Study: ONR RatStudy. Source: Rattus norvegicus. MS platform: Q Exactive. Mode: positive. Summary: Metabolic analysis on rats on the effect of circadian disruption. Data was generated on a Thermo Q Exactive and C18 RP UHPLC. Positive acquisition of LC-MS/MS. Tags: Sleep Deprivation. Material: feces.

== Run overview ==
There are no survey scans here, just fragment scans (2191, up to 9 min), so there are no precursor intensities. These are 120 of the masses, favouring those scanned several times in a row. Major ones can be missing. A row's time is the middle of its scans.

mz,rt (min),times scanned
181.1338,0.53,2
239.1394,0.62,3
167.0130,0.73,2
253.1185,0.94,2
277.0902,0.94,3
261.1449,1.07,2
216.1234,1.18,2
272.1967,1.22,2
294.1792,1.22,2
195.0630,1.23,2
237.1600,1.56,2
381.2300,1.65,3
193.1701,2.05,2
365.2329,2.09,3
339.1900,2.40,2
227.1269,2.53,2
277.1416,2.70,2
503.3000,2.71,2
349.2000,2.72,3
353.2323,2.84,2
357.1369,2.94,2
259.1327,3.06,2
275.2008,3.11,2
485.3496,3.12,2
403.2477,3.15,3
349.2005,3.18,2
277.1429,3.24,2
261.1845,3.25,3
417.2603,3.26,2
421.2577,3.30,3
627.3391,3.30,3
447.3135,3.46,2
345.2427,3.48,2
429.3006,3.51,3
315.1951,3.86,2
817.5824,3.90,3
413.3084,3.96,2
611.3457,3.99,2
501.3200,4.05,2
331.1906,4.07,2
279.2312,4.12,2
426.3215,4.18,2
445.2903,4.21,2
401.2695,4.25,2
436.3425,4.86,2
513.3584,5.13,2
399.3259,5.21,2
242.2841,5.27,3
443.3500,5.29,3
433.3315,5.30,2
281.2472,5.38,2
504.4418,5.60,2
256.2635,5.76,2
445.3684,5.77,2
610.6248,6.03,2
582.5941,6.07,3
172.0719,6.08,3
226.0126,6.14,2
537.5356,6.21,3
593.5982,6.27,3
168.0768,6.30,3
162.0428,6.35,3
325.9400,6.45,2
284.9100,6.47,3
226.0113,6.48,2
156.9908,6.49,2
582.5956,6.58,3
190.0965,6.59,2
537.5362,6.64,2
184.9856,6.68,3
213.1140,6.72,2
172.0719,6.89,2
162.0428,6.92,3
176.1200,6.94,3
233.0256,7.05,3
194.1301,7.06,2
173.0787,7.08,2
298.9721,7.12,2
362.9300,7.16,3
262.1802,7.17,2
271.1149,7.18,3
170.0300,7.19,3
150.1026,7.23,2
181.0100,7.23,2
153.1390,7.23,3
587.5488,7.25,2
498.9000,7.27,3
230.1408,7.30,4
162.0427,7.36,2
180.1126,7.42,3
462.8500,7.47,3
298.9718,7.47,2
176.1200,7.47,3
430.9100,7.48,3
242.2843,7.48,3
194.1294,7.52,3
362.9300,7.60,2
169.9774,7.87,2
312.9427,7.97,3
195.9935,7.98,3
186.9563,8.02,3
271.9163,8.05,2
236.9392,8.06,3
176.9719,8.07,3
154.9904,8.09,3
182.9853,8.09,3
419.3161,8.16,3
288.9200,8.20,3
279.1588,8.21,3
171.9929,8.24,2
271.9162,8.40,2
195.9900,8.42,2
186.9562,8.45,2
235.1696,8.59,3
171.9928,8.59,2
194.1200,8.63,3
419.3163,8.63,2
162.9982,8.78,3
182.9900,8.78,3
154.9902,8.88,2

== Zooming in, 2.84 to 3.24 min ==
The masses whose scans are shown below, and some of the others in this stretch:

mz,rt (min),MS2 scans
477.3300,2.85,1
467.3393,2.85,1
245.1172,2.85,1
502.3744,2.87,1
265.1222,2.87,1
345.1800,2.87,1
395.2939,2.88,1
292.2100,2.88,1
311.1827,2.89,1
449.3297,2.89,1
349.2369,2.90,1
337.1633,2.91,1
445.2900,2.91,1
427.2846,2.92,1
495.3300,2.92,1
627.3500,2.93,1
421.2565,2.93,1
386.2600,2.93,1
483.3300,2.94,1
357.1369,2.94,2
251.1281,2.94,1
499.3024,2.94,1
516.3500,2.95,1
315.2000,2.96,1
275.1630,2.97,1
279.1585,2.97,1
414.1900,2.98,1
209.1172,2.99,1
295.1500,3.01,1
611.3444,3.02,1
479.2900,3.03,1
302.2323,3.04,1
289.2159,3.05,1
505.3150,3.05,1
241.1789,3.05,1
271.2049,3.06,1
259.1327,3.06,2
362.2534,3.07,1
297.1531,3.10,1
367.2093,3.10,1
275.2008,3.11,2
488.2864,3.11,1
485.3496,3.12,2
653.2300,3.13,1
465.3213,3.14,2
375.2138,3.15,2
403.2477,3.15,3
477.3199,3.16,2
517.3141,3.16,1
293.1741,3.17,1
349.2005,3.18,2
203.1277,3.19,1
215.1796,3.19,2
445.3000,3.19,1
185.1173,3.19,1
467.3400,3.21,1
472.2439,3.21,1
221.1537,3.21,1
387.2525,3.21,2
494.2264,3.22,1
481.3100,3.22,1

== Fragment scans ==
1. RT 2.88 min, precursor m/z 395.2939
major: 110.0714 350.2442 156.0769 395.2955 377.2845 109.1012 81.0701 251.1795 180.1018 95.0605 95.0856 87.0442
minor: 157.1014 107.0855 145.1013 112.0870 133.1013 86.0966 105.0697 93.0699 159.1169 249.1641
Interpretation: Precursor loses H2O to 377.2845. Small ions: 159.1169 C12H15+, 157.1014 C12H13+, 145.1013 C11H13+, 133.1013 C10H13+, 109.1012 C8H13+, 107.0855 C8H11+, 105.0697 C8H9+, 95.0856 C7H11+, 95.0605 C5H7N2+, 93.0699 C7H9+, 87.0442 C4H7O2+, 86.0966 C5H12N+, 81.0701 C6H9+.

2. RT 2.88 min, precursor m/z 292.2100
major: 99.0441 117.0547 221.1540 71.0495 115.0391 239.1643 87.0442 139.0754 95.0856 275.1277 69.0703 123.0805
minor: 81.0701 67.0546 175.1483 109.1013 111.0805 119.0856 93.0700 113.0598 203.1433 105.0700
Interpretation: A weak lead: FA 14:1;O3, C14H26O5, [M+NH4]+.
Annotated peaks: 67.0546 = C5H7+; 69.0703 = C5H9+; 71.0495 = C4H7O+; 81.0701 = C6H9+; 87.0442 = C4H7O2+; 93.0700 = C7H9+; 95.0856 = C7H11+; 99.0441 = C5H7O2+; 105.0700 = C8H9+; 109.1013 = C8H13+; 111.0805 = C7H11O+; 113.0598 = C6H9O2+; 115.0391 = C5H7O3+; 117.0547 = C5H9O3+; 119.0856 = C9H11+; 123.0805 = C8H11O+; 139.0754 = C8H11O2+; 175.1483 = C13H19+; 203.1433 = C14H19O+; 221.1540 = C14H21O2+; 239.1643 = C14H23O3+

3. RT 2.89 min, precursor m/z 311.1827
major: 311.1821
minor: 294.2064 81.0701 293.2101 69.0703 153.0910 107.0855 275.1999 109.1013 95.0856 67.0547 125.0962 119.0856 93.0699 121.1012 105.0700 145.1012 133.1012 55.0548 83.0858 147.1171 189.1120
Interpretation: Small ions: 147.1171 C11H15+, 145.1012 C11H13+, 133.1012 C10H13+, 119.0856 C9H11+, 109.1013 C8H13+, 107.0855 C8H11+, 105.0700 C8H9+, 95.0856 C7H11+, 93.0699 C7H9+, 83.0858 C6H11+, 81.0701 C6H9+, 69.0703 C5H9+, 67.0547 C5H7+, 55.0548 C4H7+.

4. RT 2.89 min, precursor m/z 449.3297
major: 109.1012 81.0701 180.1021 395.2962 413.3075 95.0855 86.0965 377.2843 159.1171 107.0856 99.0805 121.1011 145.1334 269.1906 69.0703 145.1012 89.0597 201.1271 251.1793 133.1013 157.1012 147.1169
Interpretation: Precursor loses 2 H2O to 413.3075, 3 H2O to 395.2962. Small ions: 159.1171 C12H15+, 157.1012 C12H13+, 147.1169 C11H15+, 145.1012 C11H13+, 133.1013 C10H13+, 109.1012 C8H13+, 107.0856 C8H11+, 95.0855 C7H11+, 89.0597 C4H9O2+, 86.0965 C5H12N+, 81.0701 C6H9+, 69.0703 C5H9+. Commonly read as 89.0597 (polyethylene glycol unit), 86.0965 (leucine or isoleucine immonium), though other structures fit.

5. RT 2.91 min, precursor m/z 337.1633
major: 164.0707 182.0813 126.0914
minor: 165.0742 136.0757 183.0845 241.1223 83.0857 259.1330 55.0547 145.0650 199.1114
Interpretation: Tentative composition C16H26NaO6+. This scan alone may not settle the call. Some main peaks are unassigned, so the spectrum may be mixed.

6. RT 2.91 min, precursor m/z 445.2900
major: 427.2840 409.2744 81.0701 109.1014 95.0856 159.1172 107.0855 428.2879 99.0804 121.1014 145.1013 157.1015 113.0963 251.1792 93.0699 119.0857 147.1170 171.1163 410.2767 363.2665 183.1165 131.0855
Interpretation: Small ions: 171.1163 C13H15+, 159.1172 C12H15+, 157.1015 C12H13+, 147.1170 C11H15+, 145.1013 C11H13+, 131.0855 C10H11+, 119.0857 C9H11+, 113.0963 C7H13O+, 109.1014 C8H13+, 107.0855 C8H11+, 95.0856 C7H11+, 93.0699 C7H9+, 81.0701 C6H9+.

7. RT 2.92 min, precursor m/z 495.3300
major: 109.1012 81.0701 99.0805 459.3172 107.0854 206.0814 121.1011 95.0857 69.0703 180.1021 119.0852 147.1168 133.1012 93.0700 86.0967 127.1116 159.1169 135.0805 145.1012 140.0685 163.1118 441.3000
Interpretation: Precursor loses 3 H2O to 441.3000. Small ions: 159.1169 C12H15+, 147.1168 C11H15+, 145.1012 C11H13+, 133.1012 C10H13+, 119.0852 C9H11+, 109.1012 C8H13+, 107.0854 C8H11+, 95.0857 C7H11+, 93.0700 C7H9+, 86.0967 C5H12N+, 81.0701 C6H9+, 69.0703 C5H9+. Commonly read as 86.0967 (leucine or isoleucine immonium), though other structures fit.

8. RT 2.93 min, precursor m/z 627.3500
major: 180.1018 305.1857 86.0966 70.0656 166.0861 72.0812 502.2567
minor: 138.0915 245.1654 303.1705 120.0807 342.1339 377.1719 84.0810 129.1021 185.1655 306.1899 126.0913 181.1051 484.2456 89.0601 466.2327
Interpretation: Small ions: 120.0807 C8H10N+, 86.0966 C5H12N+, 84.0810 C5H10N+, 72.0812 C4H10N+, 70.0656 C4H8N+. Commonly read as 86.0966 (leucine or isoleucine immonium), 70.0656 (proline immonium), though other structures fit.

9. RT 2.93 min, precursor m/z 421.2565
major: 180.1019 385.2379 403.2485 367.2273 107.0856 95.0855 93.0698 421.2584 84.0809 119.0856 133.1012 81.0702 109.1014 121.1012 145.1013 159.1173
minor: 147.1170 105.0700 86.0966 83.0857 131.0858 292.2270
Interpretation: Small ions: 159.1173 C12H15+, 147.1170 C11H15+, 145.1013 C11H13+, 133.1012 C10H13+, 131.0858 C10H11+, 119.0856 C9H11+, 109.1014 C8H13+, 107.0856 C8H11+, 105.0700 C8H9+, 95.0855 C7H11+, 93.0698 C7H9+, 86.0966 C5H12N+, 84.0809 C5H10N+, 83.0857 C6H11+, 81.0702 C6H9+. Commonly read as 84.0809 (lysine or pipecolate immonium), though other structures fit.

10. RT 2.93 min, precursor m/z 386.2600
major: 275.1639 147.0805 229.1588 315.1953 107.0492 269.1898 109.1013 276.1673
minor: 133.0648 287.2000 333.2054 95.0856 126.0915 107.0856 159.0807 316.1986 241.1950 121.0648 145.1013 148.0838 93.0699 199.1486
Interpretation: Small ions: 145.1013 C11H13+, 109.1013 C8H13+, 107.0856 C8H11+, 95.0856 C7H11+, 93.0699 C7H9+.

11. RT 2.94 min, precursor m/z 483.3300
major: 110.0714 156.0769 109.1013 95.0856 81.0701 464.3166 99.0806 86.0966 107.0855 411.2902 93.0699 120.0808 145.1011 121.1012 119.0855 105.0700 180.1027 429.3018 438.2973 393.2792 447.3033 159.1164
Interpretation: Small ions: 159.1164 C12H15+, 145.1011 C11H13+, 120.0808 C8H10N+, 119.0855 C9H11+, 109.1013 C8H13+, 107.0855 C8H11+, 105.0700 C8H9+, 95.0856 C7H11+, 93.0699 C7H9+, 86.0966 C5H12N+, 81.0701 C6H9+. Commonly read as 120.0808 (phenylalanine immonium), 86.0966 (leucine or isoleucine immonium), though other structures fit.

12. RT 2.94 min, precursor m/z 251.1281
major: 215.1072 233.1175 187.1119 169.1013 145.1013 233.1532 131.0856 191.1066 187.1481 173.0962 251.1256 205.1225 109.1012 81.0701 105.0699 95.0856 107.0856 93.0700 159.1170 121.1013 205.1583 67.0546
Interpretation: Precursor loses H2O to 233.1175, 2 H2O to 215.1072, C2H4O2 to 191.1066, CH2O2 + H2O to 187.1119. Small ions: 159.1170 C12H15+, 145.1013 C11H13+, 131.0856 C10H11+, 109.1012 C8H13+, 107.0856 C8H11+, 105.0699 C8H9+, 95.0856 C7H11+, 93.0700 C7H9+, 81.0701 C6H9+, 67.0546 C5H7+.

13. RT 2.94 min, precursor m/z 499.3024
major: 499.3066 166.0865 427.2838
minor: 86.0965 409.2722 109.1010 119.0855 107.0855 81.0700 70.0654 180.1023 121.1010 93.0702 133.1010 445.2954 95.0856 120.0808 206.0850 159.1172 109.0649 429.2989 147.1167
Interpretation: Small ions: 159.1172 C12H15+, 147.1167 C11H15+, 133.1010 C10H13+, 120.0808 C8H10N+, 119.0855 C9H11+, 109.1010 C8H13+, 107.0855 C8H11+, 95.0856 C7H11+, 93.0702 C7H9+, 86.0965 C5H12N+, 81.0700 C6H9+, 70.0654 C4H8N+. Commonly read as 120.0808 (phenylalanine immonium), 86.0965 (leucine or isoleucine immonium), 70.0654 (proline immonium), though other structures fit.

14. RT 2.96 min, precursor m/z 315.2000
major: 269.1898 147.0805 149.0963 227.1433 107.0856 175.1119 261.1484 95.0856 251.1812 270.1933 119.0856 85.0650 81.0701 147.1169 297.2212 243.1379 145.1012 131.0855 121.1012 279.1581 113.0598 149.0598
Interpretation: Small ions: 107.0856 C8H11+, 95.0856 C7H11+, 81.0701 C6H9+.

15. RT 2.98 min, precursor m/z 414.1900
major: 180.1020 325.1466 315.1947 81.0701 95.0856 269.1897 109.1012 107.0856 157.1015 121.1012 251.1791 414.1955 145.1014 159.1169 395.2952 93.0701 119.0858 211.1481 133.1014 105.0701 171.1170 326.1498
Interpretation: Small ions: 171.1170 C13H15+, 159.1169 C12H15+, 157.1015 C12H13+, 145.1014 C11H13+, 133.1014 C10H13+, 119.0858 C9H11+, 109.1012 C8H13+, 107.0856 C8H11+, 105.0701 C8H9+, 95.0856 C7H11+, 93.0701 C7H9+, 81.0701 C6H9+. Formula candidates: C23H28NO6+ 0.21.

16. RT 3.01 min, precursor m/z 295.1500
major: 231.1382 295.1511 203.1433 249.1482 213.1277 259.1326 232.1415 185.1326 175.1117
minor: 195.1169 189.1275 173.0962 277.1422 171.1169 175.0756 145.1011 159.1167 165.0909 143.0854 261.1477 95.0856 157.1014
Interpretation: Small ions: 171.1169 C13H15+, 159.1167 C12H15+, 157.1014 C12H13+, 145.1011 C11H13+, 143.0854 C11H11+, 95.0856 C7H11+.

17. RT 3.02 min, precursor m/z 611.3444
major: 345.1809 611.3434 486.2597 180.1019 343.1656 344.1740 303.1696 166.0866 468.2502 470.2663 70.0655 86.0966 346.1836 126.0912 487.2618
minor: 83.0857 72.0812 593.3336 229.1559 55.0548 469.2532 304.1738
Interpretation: Likely formula C33H46N4O7 ([M+H]+, ion C33H47N4O7+). Class: Tetrapyrroles and derivatives.
Annotated peaks: 55.0548 = C4H7+; 70.0655 = C4H8N+; 72.0812 = C4H10N+; 83.0857 = C6H11+; 86.0966 = C5H12N+; 126.0912 = C7H12NO+; 166.0866 = C9H12NO2+; 180.1019 = C10H14NO2+; 229.1559 = C11H21N2O3+; 303.1696 = C17H23N2O3+; 343.1656 = C19H23N2O4+; 345.1809 = C19H25N2O4+; 468.2502 = C26H34N3O5+; 486.2597 = C26H36N3O6+; 593.3336 = C33H45N4O6+; 611.3434 = precursor

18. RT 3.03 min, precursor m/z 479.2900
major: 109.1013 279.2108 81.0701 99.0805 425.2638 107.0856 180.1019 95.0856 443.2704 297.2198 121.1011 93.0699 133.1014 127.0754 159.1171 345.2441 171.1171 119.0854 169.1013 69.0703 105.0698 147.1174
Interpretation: Precursor loses 2 H2O to 443.2704. Small ions: 171.1171 C13H15+, 169.1013 C13H13+, 159.1171 C12H15+, 147.1174 C11H15+, 133.1014 C10H13+, 119.0854 C9H11+, 109.1013 C8H13+, 107.0856 C8H11+, 105.0698 C8H9+, 95.0856 C7H11+, 93.0699 C7H9+, 81.0701 C6H9+, 69.0703 C5H9+. Formula candidates: C29H39N2O4+ 0.35.

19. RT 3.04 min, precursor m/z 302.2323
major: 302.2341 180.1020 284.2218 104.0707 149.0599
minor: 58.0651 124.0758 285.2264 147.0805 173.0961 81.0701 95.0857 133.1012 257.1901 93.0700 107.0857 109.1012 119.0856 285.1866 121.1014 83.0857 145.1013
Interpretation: Tentative composition C16H32NO4+. This scan alone may not settle the call.
Annotated peaks: 58.0651 = C3H8N+; 81.0701 = C6H9+; 83.0857 = C6H11+; 93.0700 = C7H9+; 95.0857 = C7H11+; 104.0707 = C4H10NO2+; 107.0857 = C8H11+; 109.1012 = C8H13+; 119.0856 = C9H11+; 124.0758 = C7H10NO+; 133.1012 = C10H13+; 145.1013 = C11H13+; 147.0805 = C10H11O+; 149.0599 = C9H9O2+; 284.2218 = C16H30NO3+; 302.2341 = precursor

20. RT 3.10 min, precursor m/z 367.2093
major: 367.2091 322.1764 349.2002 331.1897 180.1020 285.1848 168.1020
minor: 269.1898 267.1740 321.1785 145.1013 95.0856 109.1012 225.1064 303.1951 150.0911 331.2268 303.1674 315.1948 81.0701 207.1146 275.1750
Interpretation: Tentative composition C20H31O6+. This scan alone may not settle the call.
Annotated peaks: 81.0701 = C6H9+; 95.0856 = C7H11+; 109.1012 = C8H13+; 145.1013 = C11H13+; 267.1740 = C19H23O+; 269.1898 = C19H25O+; 285.1848 = C19H25O2+; 303.1951 = C19H27O3+; 322.1764 = C18H26O5+•; 331.1897 = C20H27O4+; 349.2002 = C20H29O5+; 367.2091 = precursor

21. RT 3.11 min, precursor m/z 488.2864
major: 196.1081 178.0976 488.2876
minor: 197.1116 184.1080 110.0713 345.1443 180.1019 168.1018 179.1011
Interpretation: Unassigned.

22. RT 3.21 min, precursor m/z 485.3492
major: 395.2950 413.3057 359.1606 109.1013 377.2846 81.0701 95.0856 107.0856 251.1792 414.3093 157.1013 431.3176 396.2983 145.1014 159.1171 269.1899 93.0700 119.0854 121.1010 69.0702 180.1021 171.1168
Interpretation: Tentative composition C27H49O7+.
Annotated peaks: 69.0702 = C5H9+; 81.0701 = C6H9+; 93.0700 = C7H9+; 95.0856 = C7H11+; 107.0856 = C8H11+; 109.1013 = C8H13+; 119.0854 = C9H11+; 145.1014 = C11H13+; 157.1013 = C12H13+; 159.1171 = C12H15+; 171.1168 = C13H15+; 251.1792 = C19H23+; 395.2950 = C27H39O2+; 413.3057 = C27H41O3+; 431.3176 = C27H43O4+

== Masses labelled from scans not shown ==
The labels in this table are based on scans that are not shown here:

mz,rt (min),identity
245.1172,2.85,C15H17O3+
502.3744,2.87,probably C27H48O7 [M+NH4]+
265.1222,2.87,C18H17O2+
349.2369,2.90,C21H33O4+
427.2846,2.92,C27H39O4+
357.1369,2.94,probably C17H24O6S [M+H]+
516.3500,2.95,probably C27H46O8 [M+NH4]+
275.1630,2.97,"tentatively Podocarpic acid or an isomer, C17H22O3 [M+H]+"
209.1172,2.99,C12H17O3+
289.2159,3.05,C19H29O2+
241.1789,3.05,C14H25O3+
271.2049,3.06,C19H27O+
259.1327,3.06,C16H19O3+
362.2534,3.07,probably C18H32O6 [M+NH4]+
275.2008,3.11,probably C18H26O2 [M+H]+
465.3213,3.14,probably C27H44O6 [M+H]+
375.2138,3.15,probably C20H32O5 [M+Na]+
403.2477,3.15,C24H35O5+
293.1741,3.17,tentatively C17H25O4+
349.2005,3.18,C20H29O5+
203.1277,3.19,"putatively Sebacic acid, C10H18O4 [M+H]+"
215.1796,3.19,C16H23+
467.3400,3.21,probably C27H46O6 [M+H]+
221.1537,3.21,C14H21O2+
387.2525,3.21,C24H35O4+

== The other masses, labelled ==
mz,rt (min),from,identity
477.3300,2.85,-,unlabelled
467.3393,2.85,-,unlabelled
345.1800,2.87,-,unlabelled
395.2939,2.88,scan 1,unlabelled
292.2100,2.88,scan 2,"tentatively FA 14:1;O3, C14H26O5 [M+NH4]+"
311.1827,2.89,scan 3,unlabelled
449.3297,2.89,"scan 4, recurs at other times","unlabelled (perhaps background, or a peak's tail)"
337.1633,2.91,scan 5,tentatively C16H26NaO6+ (the spectrum may be mixed)
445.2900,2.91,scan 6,unlabelled
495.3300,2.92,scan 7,unlabelled
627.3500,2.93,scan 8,unlabelled
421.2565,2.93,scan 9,unlabelled
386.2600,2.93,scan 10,unlabelled
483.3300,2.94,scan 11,unlabelled
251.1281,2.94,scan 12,unlabelled
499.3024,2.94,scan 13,unlabelled
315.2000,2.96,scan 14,unlabelled
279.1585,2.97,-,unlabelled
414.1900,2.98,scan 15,unlabelled
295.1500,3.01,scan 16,unlabelled
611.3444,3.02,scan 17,probably C33H46N4O7 [M+H]+
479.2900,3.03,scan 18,unlabelled
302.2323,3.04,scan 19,tentatively C16H32NO4+
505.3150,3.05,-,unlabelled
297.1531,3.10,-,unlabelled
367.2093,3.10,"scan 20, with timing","tentatively C20H31O6+, though it may just be [M+Na]+ of the molecule that gives 362.2534 (C18H32O6)"
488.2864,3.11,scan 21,unlabelled
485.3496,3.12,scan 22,tentatively C27H49O7+
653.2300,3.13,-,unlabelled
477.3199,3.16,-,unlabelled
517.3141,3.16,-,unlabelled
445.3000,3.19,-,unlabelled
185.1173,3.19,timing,probably [M+H-H2O]+ of the molecule that gives 203.1277 (putatively Sebacic acid)
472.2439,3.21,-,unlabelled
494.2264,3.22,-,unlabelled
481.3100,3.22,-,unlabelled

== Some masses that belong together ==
- At 3.19 min, 2 masses probably come from one molecule, putatively Sebacic acid (C10H18O4): 203.1277 [M+H]+ and 185.1173 [M+H-H2O]+.